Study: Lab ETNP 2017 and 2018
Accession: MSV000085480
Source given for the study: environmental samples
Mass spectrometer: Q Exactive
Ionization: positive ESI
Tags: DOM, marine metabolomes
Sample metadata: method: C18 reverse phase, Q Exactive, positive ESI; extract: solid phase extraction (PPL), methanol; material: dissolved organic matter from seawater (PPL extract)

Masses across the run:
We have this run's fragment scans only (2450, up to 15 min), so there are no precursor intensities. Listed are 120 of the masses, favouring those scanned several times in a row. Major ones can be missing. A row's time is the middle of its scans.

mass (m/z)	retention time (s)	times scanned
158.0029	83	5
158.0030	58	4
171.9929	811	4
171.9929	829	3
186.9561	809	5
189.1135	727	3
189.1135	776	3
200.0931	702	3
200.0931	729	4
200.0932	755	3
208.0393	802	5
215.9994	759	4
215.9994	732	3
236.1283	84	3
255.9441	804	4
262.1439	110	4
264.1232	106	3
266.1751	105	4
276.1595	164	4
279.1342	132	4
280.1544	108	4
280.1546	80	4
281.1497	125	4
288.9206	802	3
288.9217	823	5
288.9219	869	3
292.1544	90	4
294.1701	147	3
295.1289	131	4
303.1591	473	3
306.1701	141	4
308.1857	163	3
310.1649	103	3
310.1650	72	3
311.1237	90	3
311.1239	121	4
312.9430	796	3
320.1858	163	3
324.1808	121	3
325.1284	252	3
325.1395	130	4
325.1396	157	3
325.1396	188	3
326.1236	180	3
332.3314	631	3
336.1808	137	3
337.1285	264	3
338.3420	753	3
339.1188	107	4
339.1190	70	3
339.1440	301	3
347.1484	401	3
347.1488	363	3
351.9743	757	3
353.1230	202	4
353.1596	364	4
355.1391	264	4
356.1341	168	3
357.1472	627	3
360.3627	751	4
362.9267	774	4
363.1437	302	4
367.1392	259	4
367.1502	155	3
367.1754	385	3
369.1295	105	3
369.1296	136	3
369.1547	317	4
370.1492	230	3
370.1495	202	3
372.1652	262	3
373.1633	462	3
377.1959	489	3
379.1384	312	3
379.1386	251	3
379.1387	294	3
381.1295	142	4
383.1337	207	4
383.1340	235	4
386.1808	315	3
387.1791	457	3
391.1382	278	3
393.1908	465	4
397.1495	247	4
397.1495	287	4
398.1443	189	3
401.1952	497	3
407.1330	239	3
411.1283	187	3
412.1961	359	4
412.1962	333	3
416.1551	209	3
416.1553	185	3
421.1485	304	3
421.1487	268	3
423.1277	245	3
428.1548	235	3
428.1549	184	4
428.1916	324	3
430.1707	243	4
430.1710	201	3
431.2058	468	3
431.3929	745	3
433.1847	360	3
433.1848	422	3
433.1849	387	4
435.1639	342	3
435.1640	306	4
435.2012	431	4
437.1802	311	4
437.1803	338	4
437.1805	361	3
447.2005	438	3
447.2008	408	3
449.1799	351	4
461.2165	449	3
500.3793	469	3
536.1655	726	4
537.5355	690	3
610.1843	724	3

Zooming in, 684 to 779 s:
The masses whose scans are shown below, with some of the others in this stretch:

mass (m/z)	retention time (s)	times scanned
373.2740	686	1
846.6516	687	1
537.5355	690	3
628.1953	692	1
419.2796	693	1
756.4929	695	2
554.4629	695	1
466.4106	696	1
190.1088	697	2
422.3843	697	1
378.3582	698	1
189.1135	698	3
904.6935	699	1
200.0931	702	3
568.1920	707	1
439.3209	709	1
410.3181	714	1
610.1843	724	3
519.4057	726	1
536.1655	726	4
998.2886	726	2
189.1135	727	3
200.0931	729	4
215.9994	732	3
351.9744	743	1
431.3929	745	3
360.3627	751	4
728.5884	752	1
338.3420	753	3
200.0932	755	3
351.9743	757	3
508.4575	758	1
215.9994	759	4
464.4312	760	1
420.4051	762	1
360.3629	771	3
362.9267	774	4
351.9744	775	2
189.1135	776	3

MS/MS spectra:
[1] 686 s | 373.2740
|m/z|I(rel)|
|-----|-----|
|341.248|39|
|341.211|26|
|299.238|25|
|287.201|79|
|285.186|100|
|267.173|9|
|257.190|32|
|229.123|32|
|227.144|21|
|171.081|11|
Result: Composition C24H37O3+; not identified further.
Annotated peaks:
171.081 C12H11O+
227.144 C16H19O+
229.123 C15H17O2+
257.190 C18H25O+
285.186 C19H25O2+ (loss of C5H12O)
287.201 C19H27O2+ (loss of C5H10O)
299.238 C21H31O+ (loss of C3H6O2)
341.248 C23H33O2+ (loss of CH4O)

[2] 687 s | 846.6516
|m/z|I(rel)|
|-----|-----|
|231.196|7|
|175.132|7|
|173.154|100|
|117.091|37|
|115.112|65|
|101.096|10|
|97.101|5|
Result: C43H92NO14+; most likely C43H88O14 as [M+NH4]+. No structure assigned. Likely class: Organooxygen compounds.
Possible structures for C43H88O14 [M+NH4]+ (probability):
CCCCOCC(C)OCC(C)OCC(C)OCC(C)OCC(C)OCC(C)OCC(C)OCC(C)OCC(C)OCC(C)OCC(C)OCC(C)OCC(C)O (in silico) 17%
CCCCOC(C)COC(C)COC(C)COC(C)COC(C)COC(C)COC(C)COC(C)COC(C)COC(C)COC(C)COC(C)COC(C)CO 9%
not listed 74%
Annotated peaks:
97.101 C7H13+
101.096 C6H13O+
115.112 C7H15O+
117.091 C6H13O2+
173.154 C10H21O2+
175.132 C9H19O3+
231.196 C13H27O3+

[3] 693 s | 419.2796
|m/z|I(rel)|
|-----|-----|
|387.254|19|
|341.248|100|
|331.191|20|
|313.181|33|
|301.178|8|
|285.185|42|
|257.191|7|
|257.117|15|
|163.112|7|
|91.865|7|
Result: Composition C25H39O5+; not identified further.
Annotated peaks:
163.112 C11H15O+
257.191 C18H25O+
285.185 C19H25O2+
331.191 C20H27O4+ (loss of C5H12O)
341.248 C23H33O2+ (loss of C2H6O3)
387.254 C24H35O4+ (loss of CH4O)

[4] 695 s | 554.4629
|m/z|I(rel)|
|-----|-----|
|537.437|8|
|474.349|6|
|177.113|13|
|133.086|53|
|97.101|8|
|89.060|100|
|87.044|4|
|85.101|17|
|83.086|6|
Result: C29H64NO8+; most likely C29H60O8 as [M+NH4]+. No structure assigned.
Possible structures for C29H60O8 [M+NH4]+ (probability):
CCCCCCCCCCCCCCCOCCOCCOCCOCCOCCOCCOCCO 48%
not listed 52%
Annotated peaks:
83.086 C6H11+
85.101 C6H13+
87.044 C4H7O2+
97.101 C7H13+
537.437 C29H61O8+ (loss of NH3)

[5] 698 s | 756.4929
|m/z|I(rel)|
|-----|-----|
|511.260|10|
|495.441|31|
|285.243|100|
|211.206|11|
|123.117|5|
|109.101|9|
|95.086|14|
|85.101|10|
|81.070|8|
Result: [M+NH4]+ of SQDG 14:0_14:0, C37H70O12S (rule-based lipid annotation). The spectrum gives chain length, not branching or attachment site.
Annotated peaks:
81.070 C6H9+
85.101 C6H13+
95.086 C7H11+
109.101 C8H13+
123.117 C9H15+
211.206 C14H27O+
285.243 C17H33O3+
495.441 C31H59O4+

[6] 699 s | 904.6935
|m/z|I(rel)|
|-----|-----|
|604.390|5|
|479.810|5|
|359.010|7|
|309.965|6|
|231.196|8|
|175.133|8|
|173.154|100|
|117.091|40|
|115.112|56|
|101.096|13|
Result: Ion formula probably C46H98NO15+.
Possible structures for C46H94O15 [M+NH4]+ (probability):
CCCCOCC(C)OCC(C)OCC(C)OCC(C)OCC(C)OCC(C)OCC(C)OCC(C)OCC(C)OCC(C)OCC(C)OCC(C)OCC(C)OCC(C)O 43%
CCCCOC(C)COC(C)COC(C)COC(C)COC(C)COC(C)COC(C)COC(C)COC(C)COC(C)COC(C)COC(C)COC(C)COC(C)CO 9%
not listed 48%
Annotated peaks:
101.096 C6H13O+
115.112 C7H15O+
117.091 C6H13O2+
173.154 C10H21O2+
175.133 C9H19O3+
231.196 C13H27O3+
604.390 C27H58NO13+

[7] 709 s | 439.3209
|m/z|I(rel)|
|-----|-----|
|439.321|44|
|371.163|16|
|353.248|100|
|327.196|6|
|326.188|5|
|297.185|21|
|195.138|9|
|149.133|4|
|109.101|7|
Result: Composition C29H43O3+; not identified further.
Annotated peaks:
109.101 C8H13+
149.133 C11H17+
195.138 C12H19O2+
297.185 C20H25O2+
327.196 C21H27O3+
353.248 C24H33O2+ (loss of C5H10O)
439.321 precursor

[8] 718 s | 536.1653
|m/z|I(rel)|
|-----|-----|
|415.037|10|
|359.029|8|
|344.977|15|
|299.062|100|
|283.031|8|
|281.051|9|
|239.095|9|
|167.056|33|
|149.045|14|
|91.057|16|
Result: Reads as siloxane background ion.

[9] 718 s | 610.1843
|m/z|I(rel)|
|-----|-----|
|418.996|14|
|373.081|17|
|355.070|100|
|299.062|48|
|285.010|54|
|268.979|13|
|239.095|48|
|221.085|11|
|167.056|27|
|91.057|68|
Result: Reads as siloxane background ion.

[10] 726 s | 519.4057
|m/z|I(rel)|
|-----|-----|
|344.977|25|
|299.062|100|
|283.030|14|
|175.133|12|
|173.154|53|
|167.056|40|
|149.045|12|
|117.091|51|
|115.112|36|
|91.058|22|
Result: Reads as siloxane background ion. A better scan would help confirm this.

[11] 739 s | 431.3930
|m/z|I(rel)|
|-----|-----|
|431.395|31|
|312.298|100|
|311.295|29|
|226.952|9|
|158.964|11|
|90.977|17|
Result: Ion formula probably C25H52NO4+. The selected precursor is its M+1 isotope peak.

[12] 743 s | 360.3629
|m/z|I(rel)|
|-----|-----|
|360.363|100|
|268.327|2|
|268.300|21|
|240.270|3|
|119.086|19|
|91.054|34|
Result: Composition C25H46N+; not identified further. Likely class: Benzene and substituted derivatives.
Annotated peaks:
91.054 C7H7+
119.086 C9H11+
240.270 C16H34N+
268.300 C18H38N+ (loss of C7H8)
360.363 precursor

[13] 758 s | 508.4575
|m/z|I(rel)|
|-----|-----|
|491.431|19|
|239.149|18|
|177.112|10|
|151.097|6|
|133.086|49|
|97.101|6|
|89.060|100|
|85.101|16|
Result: [M+NH4]+ of C28H58O6; a weak lead is 2-[2-[2-[2-(2-octadecoxyethoxy)ethoxy]ethoxy]ethoxy]ethanol, CCCCCCCCCCCCCCCCCCOCCOCCOCCOCCOCCO or something close to it. Likely class: Organooxygen compounds.
Annotated peaks:
85.101 C6H13+
97.101 C7H13+
151.097 C6H15O4+
239.149 C10H23O6+
491.431 C28H59O6+ (loss of NH3)

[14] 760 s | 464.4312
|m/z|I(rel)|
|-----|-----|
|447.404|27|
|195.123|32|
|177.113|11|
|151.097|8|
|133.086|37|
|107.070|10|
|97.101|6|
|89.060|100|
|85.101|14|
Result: [M+NH4]+ of C26H54O5; a weak lead is 2-[2-[2-(2-octadecoxyethoxy)ethoxy]ethoxy]ethanol, CCCCCCCCCCCCCCCCCCOCCOCCOCCOCCO or something close to it.
Annotated peaks:
85.101 C6H13+
97.101 C7H13+
107.070 C4H11O3+
151.097 C6H15O4+
195.123 C8H19O5+
447.404 C26H55O5+ (loss of NH3)

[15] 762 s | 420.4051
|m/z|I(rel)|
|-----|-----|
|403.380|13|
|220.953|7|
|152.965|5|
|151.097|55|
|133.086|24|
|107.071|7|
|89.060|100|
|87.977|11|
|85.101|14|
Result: [M+NH4]+ of C24H50O4; a weak lead is 2-[2-(2-octadecoxyethoxy)ethoxy]ethanol, CCCCCCCCCCCCCCCCCCOCCOCCOCCO or something close to it. Likely class: Organooxygen compounds.
Annotated peaks:
85.101 C6H13+
107.071 C4H11O3+
151.097 C6H15O4+
403.380 C24H51O4+ (loss of NH3)

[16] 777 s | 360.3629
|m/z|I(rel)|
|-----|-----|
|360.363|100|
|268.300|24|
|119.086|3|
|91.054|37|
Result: [M]+ of C25H46N: Cetalkonium, CCCCCCCCCCCCCCCC[N+](C)(C)Cc1ccccc1, or an isomer much like it. Likely class: Benzene and substituted derivatives.
Annotated peaks:
91.054 C7H7+
119.086 C9H11+
268.300 C18H38N+ (loss of C7H8)
360.363 precursor

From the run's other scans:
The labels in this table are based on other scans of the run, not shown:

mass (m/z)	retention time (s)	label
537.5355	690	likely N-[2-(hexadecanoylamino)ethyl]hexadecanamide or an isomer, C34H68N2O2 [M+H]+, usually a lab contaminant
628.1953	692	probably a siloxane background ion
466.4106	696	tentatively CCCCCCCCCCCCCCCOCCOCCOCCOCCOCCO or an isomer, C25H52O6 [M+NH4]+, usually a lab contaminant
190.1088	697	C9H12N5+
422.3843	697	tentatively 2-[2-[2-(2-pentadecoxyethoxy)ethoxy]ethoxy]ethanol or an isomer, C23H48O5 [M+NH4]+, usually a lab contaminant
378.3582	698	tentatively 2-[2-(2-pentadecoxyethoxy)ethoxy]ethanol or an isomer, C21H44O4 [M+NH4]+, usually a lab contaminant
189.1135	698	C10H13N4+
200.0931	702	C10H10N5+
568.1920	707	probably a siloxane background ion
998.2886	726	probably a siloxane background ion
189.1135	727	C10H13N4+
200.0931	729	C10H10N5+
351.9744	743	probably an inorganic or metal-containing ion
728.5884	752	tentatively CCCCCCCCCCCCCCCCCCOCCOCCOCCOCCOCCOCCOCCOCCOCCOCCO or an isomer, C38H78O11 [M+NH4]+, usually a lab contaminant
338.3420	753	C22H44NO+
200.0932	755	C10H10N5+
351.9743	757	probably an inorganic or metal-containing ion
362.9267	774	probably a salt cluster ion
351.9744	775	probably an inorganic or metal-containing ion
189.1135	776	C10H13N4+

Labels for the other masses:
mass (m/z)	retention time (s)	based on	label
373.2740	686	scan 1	C24H37O3+
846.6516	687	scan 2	probably C43H88O14 [M+NH4]+
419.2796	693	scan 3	C25H39O5+
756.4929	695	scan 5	SQDG 14:0_14:0, C37H70O12S [M+NH4]+
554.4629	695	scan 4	probably C29H60O8 [M+NH4]+, in a PEG-type series, so probably a contaminant
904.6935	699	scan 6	tentatively C46H98NO15+
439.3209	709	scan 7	C29H43O3+
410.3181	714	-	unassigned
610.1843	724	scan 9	probably a siloxane background ion
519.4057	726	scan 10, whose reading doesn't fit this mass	unassigned
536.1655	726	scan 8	probably a siloxane background ion
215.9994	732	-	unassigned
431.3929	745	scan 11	perhaps an isotope peak of C25H52NO4+
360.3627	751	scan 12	C25H46N+
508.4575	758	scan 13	tentatively 2-[2-[2-[2-(2-octadecoxyethoxy)ethoxy]ethoxy]ethoxy]ethanol or an isomer, C28H58O6 [M+NH4]+, usually a lab contaminant
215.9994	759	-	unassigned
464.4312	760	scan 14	tentatively 2-[2-[2-(2-octadecoxyethoxy)ethoxy]ethoxy]ethanol or an isomer, C26H54O5 [M+NH4]+, usually a lab contaminant
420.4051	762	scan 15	tentatively 2-[2-(2-octadecoxyethoxy)ethoxy]ethanol or an isomer, C24H50O4 [M+NH4]+, usually a lab contaminant
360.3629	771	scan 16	Cetalkonium or an isomer, C25H46N [M]+, usually a lab contaminant